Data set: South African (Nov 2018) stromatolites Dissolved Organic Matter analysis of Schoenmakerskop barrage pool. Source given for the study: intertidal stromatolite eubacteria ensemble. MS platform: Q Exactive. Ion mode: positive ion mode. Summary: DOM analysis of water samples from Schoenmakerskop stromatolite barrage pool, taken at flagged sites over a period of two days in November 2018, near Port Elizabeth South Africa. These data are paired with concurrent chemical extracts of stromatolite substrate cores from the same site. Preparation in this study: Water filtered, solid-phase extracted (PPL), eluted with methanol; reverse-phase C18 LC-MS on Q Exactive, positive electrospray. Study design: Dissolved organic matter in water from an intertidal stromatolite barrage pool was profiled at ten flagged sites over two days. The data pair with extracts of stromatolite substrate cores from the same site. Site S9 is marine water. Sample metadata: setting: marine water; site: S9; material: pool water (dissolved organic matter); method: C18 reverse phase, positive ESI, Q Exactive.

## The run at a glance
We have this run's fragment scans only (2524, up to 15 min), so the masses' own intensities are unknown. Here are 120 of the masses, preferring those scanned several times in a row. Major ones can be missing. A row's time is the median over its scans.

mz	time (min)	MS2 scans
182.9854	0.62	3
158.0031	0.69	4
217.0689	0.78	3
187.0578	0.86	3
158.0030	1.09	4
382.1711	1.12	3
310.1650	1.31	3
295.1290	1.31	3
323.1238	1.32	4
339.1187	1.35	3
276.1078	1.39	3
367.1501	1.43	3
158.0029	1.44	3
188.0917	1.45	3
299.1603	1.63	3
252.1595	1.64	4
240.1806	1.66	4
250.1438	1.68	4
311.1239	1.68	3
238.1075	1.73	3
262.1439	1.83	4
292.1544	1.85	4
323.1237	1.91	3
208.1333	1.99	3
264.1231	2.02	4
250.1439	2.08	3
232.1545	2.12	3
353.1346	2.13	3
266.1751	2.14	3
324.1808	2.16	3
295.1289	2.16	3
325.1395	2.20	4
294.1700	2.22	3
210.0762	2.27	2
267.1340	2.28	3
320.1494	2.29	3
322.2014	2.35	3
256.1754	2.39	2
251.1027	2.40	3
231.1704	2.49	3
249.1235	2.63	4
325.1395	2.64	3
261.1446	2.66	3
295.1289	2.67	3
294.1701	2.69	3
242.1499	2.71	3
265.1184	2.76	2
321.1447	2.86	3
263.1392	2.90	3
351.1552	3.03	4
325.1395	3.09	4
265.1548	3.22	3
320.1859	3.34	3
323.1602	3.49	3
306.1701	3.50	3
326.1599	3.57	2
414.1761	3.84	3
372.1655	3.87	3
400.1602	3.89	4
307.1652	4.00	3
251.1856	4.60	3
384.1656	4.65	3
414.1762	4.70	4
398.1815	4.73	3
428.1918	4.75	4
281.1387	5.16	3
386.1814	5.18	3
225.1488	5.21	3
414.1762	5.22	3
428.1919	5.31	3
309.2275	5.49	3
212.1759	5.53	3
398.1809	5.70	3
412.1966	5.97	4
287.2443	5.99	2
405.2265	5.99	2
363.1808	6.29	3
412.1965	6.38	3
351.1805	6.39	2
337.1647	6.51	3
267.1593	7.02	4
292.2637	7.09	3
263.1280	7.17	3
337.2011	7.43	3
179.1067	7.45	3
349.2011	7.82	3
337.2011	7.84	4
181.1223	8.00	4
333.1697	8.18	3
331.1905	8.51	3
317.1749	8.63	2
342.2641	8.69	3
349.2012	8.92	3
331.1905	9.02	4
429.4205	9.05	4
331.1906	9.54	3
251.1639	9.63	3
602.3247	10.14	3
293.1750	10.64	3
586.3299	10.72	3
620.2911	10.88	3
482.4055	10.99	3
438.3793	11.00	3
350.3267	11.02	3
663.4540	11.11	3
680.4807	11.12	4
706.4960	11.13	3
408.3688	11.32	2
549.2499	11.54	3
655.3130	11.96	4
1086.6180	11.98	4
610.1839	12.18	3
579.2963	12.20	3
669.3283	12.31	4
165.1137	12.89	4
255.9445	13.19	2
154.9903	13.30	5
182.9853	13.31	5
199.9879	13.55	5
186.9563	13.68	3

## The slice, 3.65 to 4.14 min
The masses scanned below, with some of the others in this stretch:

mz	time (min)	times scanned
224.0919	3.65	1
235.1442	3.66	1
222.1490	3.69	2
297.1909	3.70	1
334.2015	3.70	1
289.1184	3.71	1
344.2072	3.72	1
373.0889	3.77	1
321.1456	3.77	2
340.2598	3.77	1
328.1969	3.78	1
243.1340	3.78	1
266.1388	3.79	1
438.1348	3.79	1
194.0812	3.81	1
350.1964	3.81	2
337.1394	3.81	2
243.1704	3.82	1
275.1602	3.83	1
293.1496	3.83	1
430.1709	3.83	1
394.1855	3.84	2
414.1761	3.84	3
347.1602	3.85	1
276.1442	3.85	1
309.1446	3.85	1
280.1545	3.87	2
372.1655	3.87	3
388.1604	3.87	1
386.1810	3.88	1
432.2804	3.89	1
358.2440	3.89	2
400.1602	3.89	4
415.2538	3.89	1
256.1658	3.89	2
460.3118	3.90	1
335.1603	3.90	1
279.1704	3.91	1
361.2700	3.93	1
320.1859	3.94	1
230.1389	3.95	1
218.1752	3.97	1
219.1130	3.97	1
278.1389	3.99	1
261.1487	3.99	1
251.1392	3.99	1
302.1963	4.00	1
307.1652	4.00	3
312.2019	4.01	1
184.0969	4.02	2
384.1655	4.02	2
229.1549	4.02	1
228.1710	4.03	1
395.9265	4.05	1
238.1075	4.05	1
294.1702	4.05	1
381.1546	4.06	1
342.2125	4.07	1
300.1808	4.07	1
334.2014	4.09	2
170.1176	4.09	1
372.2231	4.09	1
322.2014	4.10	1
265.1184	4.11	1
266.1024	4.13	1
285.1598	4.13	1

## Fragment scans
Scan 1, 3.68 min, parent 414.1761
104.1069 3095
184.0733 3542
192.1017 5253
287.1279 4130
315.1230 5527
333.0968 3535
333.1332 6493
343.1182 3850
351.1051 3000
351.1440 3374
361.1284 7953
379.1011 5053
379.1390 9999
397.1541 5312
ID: Precursor ion composition C19H28NO9+; no structure assigned.
Assigned peaks:
- m/z 379.1390 C19H23O8+ (loss of H2O + NH3)
- m/z 361.1284 C19H21O7+ (loss of 2 H2O + NH3)
- m/z 351.1440 C18H23O7+ (loss of CH5NO2)
- m/z 343.1182 C19H19O6+
- m/z 333.1332 C18H21O6+
- m/z 333.0968 C17H17O7+
- m/z 315.1230 C18H19O5+
- m/z 287.1279 C17H19O4+
- m/z 192.1017 C11H14NO2+
- m/z 104.1069 C5H14NO+

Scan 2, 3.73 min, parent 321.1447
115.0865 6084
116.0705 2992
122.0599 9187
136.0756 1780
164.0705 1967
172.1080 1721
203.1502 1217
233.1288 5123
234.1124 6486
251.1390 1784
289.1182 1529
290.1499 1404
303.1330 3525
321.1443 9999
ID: The ion is C16H21N2O5+. Confidence 0.98.
Assigned peaks:
- m/z 321.1443 C16H21N2O5+ (precursor)
- m/z 303.1330 C16H19N2O4+ (loss of H2O)
- m/z 289.1182 C15H17N2O4+ (loss of CH4O)
- m/z 251.1390 C13H19N2O3+ (loss of C3H2O2)
- m/z 234.1124 C13H16NO3+ (loss of C3H5NO2)
- m/z 233.1288 C13H17N2O2+ (loss of C3H4O3)
- m/z 164.0705 C9H10NO2+ (loss of C7H11NO3)
- m/z 136.0756 C8H10NO+ (loss of C8H11NO4)
- m/z 122.0599 C7H8NO+ (loss of C9H13NO4)
- m/z 116.0705 C5H10NO2+
- m/z 115.0865 C5H11N2O+

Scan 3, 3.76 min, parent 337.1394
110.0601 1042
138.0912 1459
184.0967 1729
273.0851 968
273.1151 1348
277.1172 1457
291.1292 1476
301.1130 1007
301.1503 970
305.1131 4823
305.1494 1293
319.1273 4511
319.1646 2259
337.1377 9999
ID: The ion is C16H21N2O6+. Confidence 0.95.
Assigned peaks:
- m/z 337.1377 C16H21N2O6+ (precursor)
- m/z 305.1131 C15H17N2O5+ (loss of CH4O)
- m/z 184.0967 C9H14NO3+ (loss of C7H7NO3)
- m/z 138.0912 C8H12NO+ (loss of C8H9NO5)
- m/z 110.0601 C6H8NO+

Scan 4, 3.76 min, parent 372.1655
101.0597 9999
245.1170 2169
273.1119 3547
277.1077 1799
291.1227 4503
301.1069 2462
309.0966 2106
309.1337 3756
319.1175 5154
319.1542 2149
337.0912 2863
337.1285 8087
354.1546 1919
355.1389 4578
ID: The ion is C17H26NO8+. Confidence 1.00.
Assigned peaks:
- m/z 355.1389 C17H23O8+ (loss of NH3)
- m/z 354.1546 C17H24NO7+ (loss of H2O)
- m/z 337.1285 C17H21O7+ (loss of H2O + NH3)
- m/z 319.1175 C17H19O6+ (loss of 2 H2O + NH3)
- m/z 309.1337 C16H21O6+ (loss of CH5NO2)
- m/z 309.0966 C15H17O7+
- m/z 301.1069 C17H17O5+
- m/z 291.1227 C16H19O5+
- m/z 277.1077 C15H17O5+
- m/z 273.1119 C16H17O4+
- m/z 245.1170 C15H17O3+
- m/z 101.0597 C5H9O2+

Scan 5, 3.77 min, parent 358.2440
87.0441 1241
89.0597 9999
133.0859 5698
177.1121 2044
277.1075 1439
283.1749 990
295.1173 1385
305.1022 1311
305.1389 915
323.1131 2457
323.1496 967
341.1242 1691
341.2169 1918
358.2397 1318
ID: Ion C15H36NO8+, likely [M+NH4]+ of C15H32O8; structure open. Confidence 1.00. Likely class: Organooxygen compounds.
Assigned peaks:
- m/z 358.2397 C15H36NO8+ (precursor)
- m/z 341.2169 C15H33O8+ (loss of NH3)
- m/z 283.1749 C12H27O7+ (loss of C3H9NO)
- m/z 177.1121 C8H17O4+
- m/z 133.0859 C6H13O3+
- m/z 89.0597 C4H9O2+
- m/z 87.0441 C4H7O2+
Candidates for C15H32O8 [M+NH4]+, with the chance of each:
- COCCOCCOCCOCCOCCOCCOCCO: 0.08
- OCCCOCCOCCOCCOCCOCCOCCO: 0.05
- none of these: 0.87

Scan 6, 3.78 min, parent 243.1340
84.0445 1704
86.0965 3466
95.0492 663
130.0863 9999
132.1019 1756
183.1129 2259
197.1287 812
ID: The ion is C11H19N2O4+. Confidence 1.00. Likely class: Carboxylic acids and derivatives.
Assigned peaks:
- m/z 197.1287 C10H17N2O2+ (loss of CH2O2)
- m/z 183.1129 C9H15N2O2+ (loss of C2H4O2)
- m/z 132.1019 C6H14NO2+ (loss of C5H5NO2)
- m/z 130.0863 C6H12NO2+ (loss of C5H7NO2)
- m/z 95.0492 C6H7O+ (loss of C5H12N2O3)
- m/z 86.0965 C5H12N+ (loss of C6H7NO4)
- m/z 84.0445 C4H6NO+ (loss of C7H13NO3)

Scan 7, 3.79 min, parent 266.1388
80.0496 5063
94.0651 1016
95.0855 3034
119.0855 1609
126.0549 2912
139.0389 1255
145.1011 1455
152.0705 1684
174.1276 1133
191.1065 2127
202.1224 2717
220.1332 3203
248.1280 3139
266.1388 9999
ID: The ion is C14H20NO4+. Confidence 0.99.
Assigned peaks:
- m/z 266.1388 C14H20NO4+ (precursor)
- m/z 248.1280 C14H18NO3+ (loss of H2O)
- m/z 220.1332 C13H18NO2+ (loss of CH2O2)
- m/z 202.1224 C13H16NO+ (loss of CH2O2 + H2O)
- m/z 191.1065 C12H15O2+ (loss of C2H5NO2)
- m/z 174.1276 C12H16N+ (loss of C2H4O4)
- m/z 152.0705 C8H10NO2+ (loss of C6H10O2)
- m/z 145.1011 C11H13+ (loss of C3H7NO4)
- m/z 139.0389 C7H7O3+ (loss of C7H13NO)
- m/z 126.0549 C6H8NO2+ (loss of C8H12O2)
- m/z 119.0855 C9H11+ (loss of C5H9NO4)
- m/z 95.0855 C7H11+ (loss of C7H9NO4)
- m/z 94.0651 C6H8N+ (loss of C8H12O4)
- m/z 80.0496 C5H6N+ (loss of C9H14O4)

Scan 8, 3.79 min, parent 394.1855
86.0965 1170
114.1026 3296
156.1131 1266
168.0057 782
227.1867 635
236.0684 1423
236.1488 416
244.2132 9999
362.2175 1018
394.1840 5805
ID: Fragments with one fitting formula: 156.1131 C7H14N3O+, 114.1026 C5H12N3+, 86.0965 C5H12N+. Formula candidates: C15H29ClN5O5+, score 0.13. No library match.

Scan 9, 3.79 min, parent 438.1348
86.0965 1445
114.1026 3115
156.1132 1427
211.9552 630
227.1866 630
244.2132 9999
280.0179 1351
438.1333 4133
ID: Fragments with one fitting formula: 156.1132 C7H14N3O+, 114.1026 C5H12N3+, 86.0965 C5H12N+. No formula scored well. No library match.

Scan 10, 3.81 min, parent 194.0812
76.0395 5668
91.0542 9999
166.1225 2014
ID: [M+H]+ of C10H11NO3: Phenylacetylglycine, O=C(O)CNC(=O)Cc1ccccc1. Confidence 0.91. Likely class: Carboxylic acids and derivatives.
Assigned peaks:
- m/z 91.0542 C7H7+ benzyl/tropylium
- m/z 76.0395 C2H6NO2+ (loss of C8H6O)
Candidates for C10H11NO3 [M+H]+, with the chance of each:
- Phenylacetylglycine, O=C(O)CNC(=O)Cc1ccccc1: 0.91
- none of these: 0.09

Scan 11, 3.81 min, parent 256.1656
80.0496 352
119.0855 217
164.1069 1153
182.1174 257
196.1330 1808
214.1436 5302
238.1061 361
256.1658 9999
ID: Tentative composition C12H22N3O3+. Confidence 0.64.
Assigned peaks:
- m/z 256.1658 C12H22N3O3+ (precursor)
- m/z 214.1436 C11H20NO3+ (loss of CH2N2)
- m/z 196.1330 C11H18NO2+ (loss of CH4N2O)
- m/z 182.1174 C10H16NO2+ (loss of C2H6N2O)
- m/z 164.1069 C10H14NO+ (loss of C2H8N2O2)
- m/z 119.0855 C9H11+ (loss of C3H11N3O3)
- m/z 80.0496 C5H6N+ (loss of C7H16N2O3)

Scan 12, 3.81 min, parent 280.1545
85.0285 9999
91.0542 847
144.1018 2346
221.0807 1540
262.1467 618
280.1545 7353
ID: The ion is C15H22NO4+. Confidence 1.00. Likely class: Fatty Acyls.
Assigned peaks:
- m/z 280.1545 C15H22NO4+ (precursor)
- m/z 221.0807 C12H13O4+ (loss of C3H9N)
- m/z 144.1018 C7H14NO2+ (loss of C8H8O2)
- m/z 91.0542 C7H7+ (loss of C8H15NO4)
- m/z 85.0285 C4H5O2+ (loss of C11H17NO2)

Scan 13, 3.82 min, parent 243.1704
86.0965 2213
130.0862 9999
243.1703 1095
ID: Ion C12H23N2O3+, likely [M+H]+ of C12H22N2O3; structure open. Confidence 0.94. Likely class: Carboxylic acids and derivatives.
Assigned peaks:
- m/z 243.1703 C12H23N2O3+ (precursor)
- m/z 130.0862 C6H12NO2+ (loss of C6H11NO)
- m/z 86.0965 C5H12N+ (loss of C7H11NO3)

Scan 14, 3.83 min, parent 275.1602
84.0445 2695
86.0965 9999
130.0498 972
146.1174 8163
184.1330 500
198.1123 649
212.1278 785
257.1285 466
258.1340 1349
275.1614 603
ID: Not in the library, but it fragments like gamma-Glutamylleucine (CC(C)CC(NC(=O)CCC(N)C(=O)O)C(=O)O) offset by +14.0157 = +CH2. 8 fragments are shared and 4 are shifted. That gives C12H22N2O5 ([M+H]+). Most simply one more CH2 (methylated form or homolog), position undetermined.
Assigned peaks:
- m/z 275.1614 C12H23N2O5+ (precursor)
- m/z 258.1340 C12H20NO5+ (loss of NH3)
- m/z 212.1278 C11H18NO3+ (loss of CH5NO2)
- m/z 198.1123 C10H16NO3+ (loss of C2H7NO2)
- m/z 184.1330 C10H18NO2+ (loss of C2H5NO3)
- m/z 146.1174 C7H16NO2+ (loss of C5H7NO3)
- m/z 130.0498 C5H8NO3+ (loss of C7H15NO2)
- m/z 86.0965 C5H12N+ (loss of C7H11NO5)
- m/z 84.0445 C4H6NO+ (loss of C8H17NO4)

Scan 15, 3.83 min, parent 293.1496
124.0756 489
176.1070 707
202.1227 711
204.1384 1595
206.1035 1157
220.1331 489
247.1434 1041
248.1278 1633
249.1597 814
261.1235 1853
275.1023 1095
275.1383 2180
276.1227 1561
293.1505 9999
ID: Ion C15H21N2O4+, likely [M+H]+ of C15H20N2O4; structure open. Confidence 0.70.
Assigned peaks:
- m/z 293.1505 C15H21N2O4+ (precursor)
- m/z 276.1227 C15H18NO4+ (loss of NH3)
- m/z 275.1383 C15H19N2O3+ (loss of H2O)
- m/z 261.1235 C14H17N2O3+ (loss of CH4O)
- m/z 249.1597 C14H21N2O2+ (loss of CO2)
- m/z 248.1278 C14H18NO3+ (loss of CH3NO)
- m/z 247.1434 C14H19N2O2+ (loss of CH2O2)
- m/z 220.1331 C13H18NO2+ (loss of C2H3NO2)
- m/z 204.1384 C13H18NO+ (loss of C2H3NO3)
- m/z 202.1227 C13H16NO+ (loss of C2H5NO3)
- m/z 176.1070 C11H14NO+ (loss of C4H7NO3)
- m/z 124.0756 C7H10NO+ (loss of C8H11NO3)

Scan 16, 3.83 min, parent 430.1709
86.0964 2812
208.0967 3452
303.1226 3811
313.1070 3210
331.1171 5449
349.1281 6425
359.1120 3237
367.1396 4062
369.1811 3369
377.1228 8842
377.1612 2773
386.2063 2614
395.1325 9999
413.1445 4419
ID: The ion is C19H28NO10+. Confidence 1.00.
Assigned peaks:
- m/z 413.1445 C19H25O10+ (loss of NH3)
- m/z 395.1325 C19H23O9+ (loss of H2O + NH3)
- m/z 377.1228 C19H21O8+ (loss of 2 H2O + NH3)
- m/z 367.1396 C18H23O8+ (loss of CH5NO2)
- m/z 359.1120 C19H19O7+
- m/z 349.1281 C18H21O7+
- m/z 331.1171 C18H19O6+
- m/z 313.1070 C18H17O5+
- m/z 303.1226 C17H19O5+
- m/z 208.0967 C11H14NO3+

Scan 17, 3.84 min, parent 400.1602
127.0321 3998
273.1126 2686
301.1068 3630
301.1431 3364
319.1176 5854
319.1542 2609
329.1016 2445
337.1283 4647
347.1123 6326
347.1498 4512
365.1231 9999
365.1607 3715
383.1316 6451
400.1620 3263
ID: Ion C18H26NO9+, likely [M+NH4]+ of C18H22O9; structure open. Confidence 0.97.
Assigned peaks:
- m/z 400.1620 C18H26NO9+ (precursor)
- m/z 365.1231 C18H21O8+ (loss of H2O + NH3)
- m/z 347.1123 C18H19O7+ (loss of 2 H2O + NH3)
- m/z 337.1283 C17H21O7+ (loss of CH5NO2)
- m/z 329.1016 C18H17O6+
- m/z 319.1176 C17H19O6+
- m/z 301.1068 C17H17O5+
- m/z 273.1126 C16H17O4+

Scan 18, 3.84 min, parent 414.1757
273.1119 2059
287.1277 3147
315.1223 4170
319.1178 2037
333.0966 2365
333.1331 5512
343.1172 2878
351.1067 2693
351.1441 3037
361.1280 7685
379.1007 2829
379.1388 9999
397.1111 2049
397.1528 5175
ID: The ion is C19H28NO9+. Confidence 1.00.
Assigned peaks:
- m/z 379.1388 C19H23O8+ (loss of H2O + NH3)
- m/z 361.1280 C19H21O7+ (loss of 2 H2O + NH3)
- m/z 351.1441 C18H23O7+ (loss of CH5NO2)
- m/z 351.1067 C17H19O8+
- m/z 343.1172 C19H19O6+
- m/z 333.1331 C18H21O6+
- m/z 333.0966 C17H17O7+
- m/z 319.1178 C17H19O6+
- m/z 315.1223 C18H19O5+
- m/z 287.1277 C17H19O4+
- m/z 273.1119 C16H17O4+

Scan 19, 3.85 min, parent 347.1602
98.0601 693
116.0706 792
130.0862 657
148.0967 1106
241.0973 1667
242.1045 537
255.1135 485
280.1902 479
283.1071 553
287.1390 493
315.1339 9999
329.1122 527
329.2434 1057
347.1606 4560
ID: Ion C18H23N2O5+, likely [M+H]+ of C18H22N2O5; structure open. Confidence 0.91.
Assigned peaks:
- m/z 347.1606 C18H23N2O5+ (precursor)
- m/z 315.1339 C17H19N2O4+ (loss of CH4O)
- m/z 287.1390 C16H19N2O3+ (loss of C2H4O2)
- m/z 283.1071 C16H15N2O3+
- m/z 255.1135 C15H15N2O2+ (loss of C3H8O3)
- m/z 241.0973 C14H13N2O2+ (loss of C4H10O3)
- m/z 148.0967 C6H14NO3+ (loss of C12H9NO2)
- m/z 130.0862 C6H12NO2+
- m/z 116.0706 C5H10NO2+
- m/z 98.0601 C5H8NO+

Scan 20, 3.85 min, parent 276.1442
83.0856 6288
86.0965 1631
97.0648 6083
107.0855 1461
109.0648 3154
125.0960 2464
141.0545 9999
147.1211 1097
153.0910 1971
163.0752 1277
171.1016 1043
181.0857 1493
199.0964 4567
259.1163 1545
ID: Ion C12H22NO6+, likely [M+NH4]+ of C12H18O6; structure open. Confidence 0.91.
Assigned peaks:
- m/z 199.0964 C10H15O4+ (loss of C2H7NO2)
- m/z 181.0857 C10H13O3+
- m/z 171.1016 C9H15O3+ (loss of C3H7NO3)
- m/z 163.0752 C10H11O2+
- m/z 153.0910 C9H13O2+ (loss of C3H9NO4)
- m/z 141.0545 C7H9O3+ (loss of C5H13NO3)
- m/z 125.0960 C8H13O+ (loss of C4H9NO5)
- m/z 109.0648 C7H9O+ (loss of C5H13NO5)
- m/z 107.0855 C8H11+ (loss of C4H11NO6)
- m/z 97.0648 C6H9O+ (loss of C6H13NO5)
- m/z 83.0856 C6H11+ (loss of C6H11NO6)

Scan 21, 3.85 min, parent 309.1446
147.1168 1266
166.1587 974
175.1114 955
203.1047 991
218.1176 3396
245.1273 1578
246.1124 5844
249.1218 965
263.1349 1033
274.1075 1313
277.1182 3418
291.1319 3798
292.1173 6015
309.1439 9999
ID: The ion is C15H21N2O5+. Confidence 0.99.
Assigned peaks:
- m/z 309.1439 C15H21N2O5+ (precursor)
- m/z 292.1173 C15H18NO5+ (loss of NH3)
- m/z 277.1182 C14H17N2O4+ (loss of CH4O)
- m/z 274.1075 C15H16NO4+ (loss of H2O + NH3)
- m/z 246.1124 C14H16NO3+ (loss of CH5NO2)
- m/z 218.1176 C13H16NO2+ (loss of C2H5NO3)
- m/z 175.1114 C12H15O+ (loss of C3H6N2O4)
- m/z 147.1168 C11H15+ (loss of C4H6N2O5)

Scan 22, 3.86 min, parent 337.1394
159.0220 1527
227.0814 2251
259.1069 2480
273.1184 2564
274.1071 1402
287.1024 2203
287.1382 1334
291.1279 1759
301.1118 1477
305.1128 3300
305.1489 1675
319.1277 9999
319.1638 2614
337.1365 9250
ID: Neutral losses: H2O to 319.1277, CH4O to 305.1128. No formula scored well. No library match.

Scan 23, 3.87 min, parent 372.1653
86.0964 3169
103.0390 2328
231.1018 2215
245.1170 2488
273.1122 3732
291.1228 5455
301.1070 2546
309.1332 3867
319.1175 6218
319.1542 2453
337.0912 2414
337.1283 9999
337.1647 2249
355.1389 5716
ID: The ion is C17H26NO8+. Confidence 1.00.
Assigned peaks:
- m/z 355.1389 C17H23O8+ (loss of NH3)
- m/z 337.1283 C17H21O7+ (loss of H2O + NH3)
- m/z 319.1175 C17H19O6+ (loss of 2 H2O + NH3)
- m/z 309.1332 C16H21O6+ (loss of CH5NO2)
- m/z 301.1070 C17H17O5+
- m/z 291.1228 C16H19O5+
- m/z 273.1122 C16H17O4+
- m/z 245.1170 C15H17O3+
- m/z 231.1018 C14H15O3+
- m/z 103.0390 C4H7O3+

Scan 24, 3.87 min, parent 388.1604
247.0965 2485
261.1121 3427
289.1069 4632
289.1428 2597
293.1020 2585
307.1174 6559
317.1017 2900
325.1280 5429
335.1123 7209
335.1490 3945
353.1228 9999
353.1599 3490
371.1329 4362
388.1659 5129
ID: The ion is C17H26NO9+. Confidence 1.00. Likely class: Prenol lipids.
Assigned peaks:
- m/z 371.1329 C17H23O9+ (loss of NH3)
- m/z 353.1228 C17H21O8+ (loss of H2O + NH3)
- m/z 335.1123 C17H19O7+ (loss of 2 H2O + NH3)
- m/z 325.1280 C16H21O7+ (loss of CH5NO2)
- m/z 317.1017 C17H17O6+
- m/z 307.1174 C16H19O6+
- m/z 293.1020 C15H17O6+
- m/z 289.1069 C16H17O5+
- m/z 261.1121 C15H17O4+
- m/z 247.0965 C14H15O4+

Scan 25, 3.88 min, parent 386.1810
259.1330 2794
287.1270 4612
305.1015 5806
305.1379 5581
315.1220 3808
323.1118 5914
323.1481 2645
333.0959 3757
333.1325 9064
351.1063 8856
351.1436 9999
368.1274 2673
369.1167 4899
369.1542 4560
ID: Ion C18H28NO8+, likely [M+NH4]+ of C18H24O8; structure open. Confidence 0.98.
Assigned peaks:
- m/z 369.1542 C18H25O8+ (loss of NH3)
- m/z 351.1436 C18H23O7+ (loss of H2O + NH3)
- m/z 333.1325 C18H21O6+ (loss of 2 H2O + NH3)
- m/z 323.1481 C17H23O6+ (loss of CH5NO2)
- m/z 323.1118 C16H19O7+
- m/z 315.1220 C18H19O5+
- m/z 305.1379 C17H21O5+
- m/z 305.1015 C16H17O6+
- m/z 287.1270 C17H19O4+
- m/z 259.1330 C16H19O3+

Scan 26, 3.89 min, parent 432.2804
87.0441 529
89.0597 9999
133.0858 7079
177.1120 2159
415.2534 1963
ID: [M+NH4]+ of C18H38O10, probably Nonaethylene glycol, OCCOCCOCCOCCOCCOCCOCCOCCOCCO. Confidence 0.88. Likely class: Organooxygen compounds.
Assigned peaks:
- m/z 415.2534 C18H39O10+ (loss of NH3)
- m/z 177.1120 C8H17O4+
- m/z 133.0858 C6H13O3+
- m/z 89.0597 C4H9O2+
- m/z 87.0441 C4H7O2+
Candidates for C18H38O10 [M+NH4]+, with the chance of each:
- Nonaethylene glycol, OCCOCCOCCOCCOCCOCCOCCOCCOCCO: 0.88
- none of these: 0.12

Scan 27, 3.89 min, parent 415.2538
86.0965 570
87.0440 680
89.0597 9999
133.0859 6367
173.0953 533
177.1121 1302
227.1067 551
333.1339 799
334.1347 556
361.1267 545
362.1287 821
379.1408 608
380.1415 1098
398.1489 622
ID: Elutes with scan 26, and together they fit one molecule, C18H38O10, as [M+NH4]+ there and [M+H]+ here. [M+H]+ of C18H38O10, probably Nonaethylene glycol, OCCOCCOCCOCCOCCOCCOCCOCCOCCO. A better scan would help confirm this. Confidence 0.77.
Assigned peaks:
- m/z 227.1067 C15H15O2+
- m/z 177.1121 C8H17O4+
- m/z 173.0953 C12H13O+
- m/z 133.0859 C6H13O3+
- m/z 89.0597 C4H9O2+
- m/z 87.0440 C4H7O2+
Candidates for C18H38O10 [M+H]+, with the chance of each:
- Nonaethylene glycol, OCCOCCOCCOCCOCCOCCOCCOCCOCCO: 0.77
- none of these: 0.23

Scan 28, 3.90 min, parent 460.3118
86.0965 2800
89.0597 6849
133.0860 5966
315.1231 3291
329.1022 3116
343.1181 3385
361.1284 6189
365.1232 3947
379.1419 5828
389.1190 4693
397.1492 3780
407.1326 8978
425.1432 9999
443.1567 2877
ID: Tentative composition C20H46NO10+. A better scan would help confirm this. Some main peaks are unassigned, so the spectrum may be mixed.

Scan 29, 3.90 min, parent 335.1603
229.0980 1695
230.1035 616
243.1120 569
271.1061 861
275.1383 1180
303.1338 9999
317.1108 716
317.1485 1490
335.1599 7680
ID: The ion is C17H23N2O5+. Confidence 0.90.
Assigned peaks:
- m/z 335.1599 C17H23N2O5+ (precursor)
- m/z 317.1485 C17H21N2O4+ (loss of H2O)
- m/z 303.1338 C16H19N2O4+ (loss of CH4O)
- m/z 275.1383 C15H19N2O3+ (loss of C2H4O2)
- m/z 243.1120 C14H15N2O2+ (loss of C3H8O3)
- m/z 229.0980 C13H13N2O2+ (loss of C4H10O3)

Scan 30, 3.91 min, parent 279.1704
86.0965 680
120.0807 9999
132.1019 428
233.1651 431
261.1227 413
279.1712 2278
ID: [M+H]+ of C15H22N2O3; a weak lead is H-Phe-Leu-OH, CC(C)CC(NC(=O)C(N)Cc1ccccc1)C(=O)O or something close to it. Confidence 0.53. Likely class: Carboxylic acids and derivatives.
Assigned peaks:
- m/z 279.1712 C15H23N2O3+ (precursor)
- m/z 233.1651 C14H21N2O+ (loss of CH2O2)
- m/z 132.1019 C6H14NO2+ (loss of C9H9NO)
- m/z 120.0807 C8H10N+ (loss of C7H13NO3)
- m/z 86.0965 C5H12N+ (loss of C10H11NO3)

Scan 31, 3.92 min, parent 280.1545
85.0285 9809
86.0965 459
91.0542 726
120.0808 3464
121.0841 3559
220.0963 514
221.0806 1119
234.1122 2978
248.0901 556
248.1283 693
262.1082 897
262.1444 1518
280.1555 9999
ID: The ion is C15H22NO4+. Confidence 1.00.
Assigned peaks:
- m/z 280.1555 C15H22NO4+ (precursor)
- m/z 262.1444 C15H20NO3+ (loss of H2O)
- m/z 248.1283 C14H18NO3+ (loss of CH4O)
- m/z 234.1122 C13H16NO3+ (loss of C2H6O)
- m/z 221.0806 C12H13O4+ (loss of C3H9N)
- m/z 220.0963 C12H14NO3+ (loss of C3H8O)
- m/z 120.0808 C8H10N+ (loss of C7H12O4)
- m/z 91.0542 C7H7+ (loss of C8H15NO4)
- m/z 86.0965 C5H12N+ (loss of C10H10O4)
- m/z 85.0285 C4H5O2+ (loss of C11H17NO2)

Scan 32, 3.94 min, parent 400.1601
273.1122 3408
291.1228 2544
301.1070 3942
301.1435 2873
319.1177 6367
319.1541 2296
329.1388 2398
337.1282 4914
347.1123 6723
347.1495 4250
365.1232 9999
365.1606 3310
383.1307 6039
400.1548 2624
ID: The ion is C18H26NO9+. Confidence 1.00.
Assigned peaks:
- m/z 365.1232 C18H21O8+ (loss of H2O + NH3)
- m/z 347.1123 C18H19O7+ (loss of 2 H2O + NH3)
- m/z 337.1282 C17H21O7+ (loss of CH5NO2)
- m/z 319.1177 C17H19O6+
- m/z 301.1070 C17H17O5+
- m/z 291.1228 C16H19O5+ (loss of C2H7NO4)
- m/z 273.1122 C16H17O4+

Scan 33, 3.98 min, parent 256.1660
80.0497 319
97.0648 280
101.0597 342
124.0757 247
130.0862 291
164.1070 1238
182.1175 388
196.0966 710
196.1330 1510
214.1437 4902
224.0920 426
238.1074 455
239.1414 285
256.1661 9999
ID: Ion C12H22N3O3+, likely [M+H]+ of C12H21N3O3; structure open. Confidence 0.84.
Assigned peaks:
- m/z 256.1661 C12H22N3O3+ (precursor)
- m/z 214.1437 C11H20NO3+ (loss of CH2N2)
- m/z 196.1330 C11H18NO2+ (loss of CH4N2O)
- m/z 196.0966 C10H14NO3+ (loss of C2H8N2)
- m/z 182.1175 C10H16NO2+ (loss of C2H6N2O)
- m/z 164.1070 C10H14NO+ (loss of C2H8N2O2)
- m/z 130.0862 C6H12NO2+ (loss of C6H10N2O)
- m/z 124.0757 C7H10NO+ (loss of C5H12N2O2)
- m/z 101.0597 C5H9O2+ (loss of C7H13N3O)
- m/z 97.0648 C6H9O+ (loss of C6H13N3O2)
- m/z 80.0497 C5H6N+ (loss of C7H16N2O3)

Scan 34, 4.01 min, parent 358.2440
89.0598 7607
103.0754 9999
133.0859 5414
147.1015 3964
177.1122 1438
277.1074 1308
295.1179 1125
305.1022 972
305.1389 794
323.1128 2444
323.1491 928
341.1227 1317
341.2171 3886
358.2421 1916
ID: [M+NH4]+ of C15H32O8; a weak lead is COCCOCCOCCOCCOCCOCCOCCO or something close to it. Confidence 0.51. Likely class: Organooxygen compounds.
Assigned peaks:
- m/z 358.2421 C15H36NO8+ (precursor)
- m/z 341.2171 C15H33O8+ (loss of NH3)
- m/z 177.1122 C8H17O4+
- m/z 147.1015 C7H15O3+
- m/z 133.0859 C6H13O3+
- m/z 103.0754 C5H11O2+
- m/z 89.0598 C4H9O2+
Candidates for C15H32O8 [M+NH4]+, with the chance of each:
- COCCOCCOCCOCCOCCOCCOCCO: 0.40
- none of these: 0.60

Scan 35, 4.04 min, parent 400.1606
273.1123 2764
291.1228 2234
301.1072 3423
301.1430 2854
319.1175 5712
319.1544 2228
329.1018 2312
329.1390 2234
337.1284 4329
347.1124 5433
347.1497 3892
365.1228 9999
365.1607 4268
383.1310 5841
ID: Ion C18H26NO9+, likely [M+NH4]+ of C18H22O9; structure open. Confidence 0.98.
Assigned peaks:
- m/z 365.1228 C18H21O8+ (loss of H2O + NH3)
- m/z 347.1124 C18H19O7+ (loss of 2 H2O + NH3)
- m/z 337.1284 C17H21O7+ (loss of CH5NO2)
- m/z 329.1018 C18H17O6+
- m/z 319.1175 C17H19O6+
- m/z 301.1072 C17H17O5+
- m/z 291.1228 C16H19O5+ (loss of C2H7NO4)
- m/z 273.1123 C16H17O4+

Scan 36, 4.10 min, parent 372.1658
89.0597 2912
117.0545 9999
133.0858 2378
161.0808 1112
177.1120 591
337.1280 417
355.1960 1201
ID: Tentative composition C17H26NO8+. Confidence 0.81.
Assigned peaks:
- m/z 337.1280 C17H21O7+ (loss of H2O + NH3)
- m/z 177.1120 C8H17O4+ (loss of C9H9NO4)
- m/z 161.0808 C7H13O4+
- m/z 133.0858 C6H13O3+
- m/z 117.0545 C5H9O3+
- m/z 89.0597 C4H9O2+

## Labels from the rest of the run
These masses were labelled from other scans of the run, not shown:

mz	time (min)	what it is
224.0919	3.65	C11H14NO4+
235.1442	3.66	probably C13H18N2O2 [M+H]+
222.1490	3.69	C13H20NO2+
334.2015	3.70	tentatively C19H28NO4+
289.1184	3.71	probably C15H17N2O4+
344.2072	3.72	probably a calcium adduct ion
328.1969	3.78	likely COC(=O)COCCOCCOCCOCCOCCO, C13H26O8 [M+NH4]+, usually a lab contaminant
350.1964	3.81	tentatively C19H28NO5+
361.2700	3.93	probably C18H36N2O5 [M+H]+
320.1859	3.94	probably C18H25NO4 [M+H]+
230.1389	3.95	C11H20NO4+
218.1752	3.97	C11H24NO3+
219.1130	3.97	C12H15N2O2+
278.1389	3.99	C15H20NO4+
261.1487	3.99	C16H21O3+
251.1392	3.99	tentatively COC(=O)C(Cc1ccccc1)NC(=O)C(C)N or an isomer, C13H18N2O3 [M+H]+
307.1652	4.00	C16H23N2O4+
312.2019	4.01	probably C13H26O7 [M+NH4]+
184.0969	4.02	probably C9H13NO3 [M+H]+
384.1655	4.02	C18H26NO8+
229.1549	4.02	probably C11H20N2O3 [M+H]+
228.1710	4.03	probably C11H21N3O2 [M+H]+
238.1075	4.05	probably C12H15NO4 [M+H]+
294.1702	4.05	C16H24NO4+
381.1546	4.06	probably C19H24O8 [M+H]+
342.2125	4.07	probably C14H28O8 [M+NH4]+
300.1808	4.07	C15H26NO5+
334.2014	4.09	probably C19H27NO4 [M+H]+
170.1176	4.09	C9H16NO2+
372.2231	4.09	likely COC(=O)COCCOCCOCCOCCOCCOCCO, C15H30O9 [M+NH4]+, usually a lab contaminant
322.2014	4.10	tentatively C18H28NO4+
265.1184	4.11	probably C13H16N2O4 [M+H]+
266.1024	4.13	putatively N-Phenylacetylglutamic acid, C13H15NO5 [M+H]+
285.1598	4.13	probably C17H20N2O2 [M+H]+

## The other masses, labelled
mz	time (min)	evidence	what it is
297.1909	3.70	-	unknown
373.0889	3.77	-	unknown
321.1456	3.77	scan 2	C16H21N2O5+
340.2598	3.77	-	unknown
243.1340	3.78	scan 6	C11H19N2O4+
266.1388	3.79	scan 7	C14H20NO4+
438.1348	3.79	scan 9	unknown
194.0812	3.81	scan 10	Phenylacetylglycine, C10H11NO3 [M+H]+
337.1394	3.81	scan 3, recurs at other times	C16H21N2O6+ (perhaps background, or a peak's tail)
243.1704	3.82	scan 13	probably C12H22N2O3 [M+H]+
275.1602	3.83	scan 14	probably C12H22N2O5 [M+H]+
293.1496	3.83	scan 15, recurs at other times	probably C15H20N2O4 [M+H]+ (perhaps background, or a peak's tail)
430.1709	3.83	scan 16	C19H28NO10+
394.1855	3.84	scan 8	unknown
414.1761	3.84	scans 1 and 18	C19H28NO9+
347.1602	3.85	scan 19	probably C18H22N2O5 [M+H]+
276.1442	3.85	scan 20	probably C12H18O6 [M+NH4]+
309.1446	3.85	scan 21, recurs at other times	C15H21N2O5+ (perhaps background, or a peak's tail)
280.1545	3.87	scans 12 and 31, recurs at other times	C15H22NO4+ (perhaps background, or a peak's tail)
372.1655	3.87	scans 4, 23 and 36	C17H26NO8+
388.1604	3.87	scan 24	C17H26NO9+
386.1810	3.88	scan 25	probably C18H24O8 [M+NH4]+
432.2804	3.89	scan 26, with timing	probably [M+NH4]+ of the molecule that gives 415.2538 (likely Nonaethylene glycol), usually a lab contaminant
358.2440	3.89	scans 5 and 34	tentatively COCCOCCOCCOCCOCCOCCOCCO or an isomer, C15H32O8 [M+NH4]+, usually a lab contaminant
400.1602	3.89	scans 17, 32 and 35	probably C18H22O9 [M+NH4]+
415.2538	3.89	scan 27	likely Nonaethylene glycol, C18H38O10 [M+H]+, usually a lab contaminant
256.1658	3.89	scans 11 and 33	probably C12H21N3O3 [M+H]+
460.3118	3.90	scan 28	tentatively C20H46NO10+ (the spectrum may be mixed), in a PEG-type series, so probably a contaminant
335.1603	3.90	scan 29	C17H23N2O5+
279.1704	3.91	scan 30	tentatively H-Phe-Leu-OH or an isomer, C15H22N2O3 [M+H]+
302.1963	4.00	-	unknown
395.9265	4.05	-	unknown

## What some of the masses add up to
- At 3.89 min, 2 masses probably come from one molecule, likely Nonaethylene glycol (C18H38O10), usually a lab contaminant: 415.2538 [M+H]+ and 432.2804 [M+NH4]+.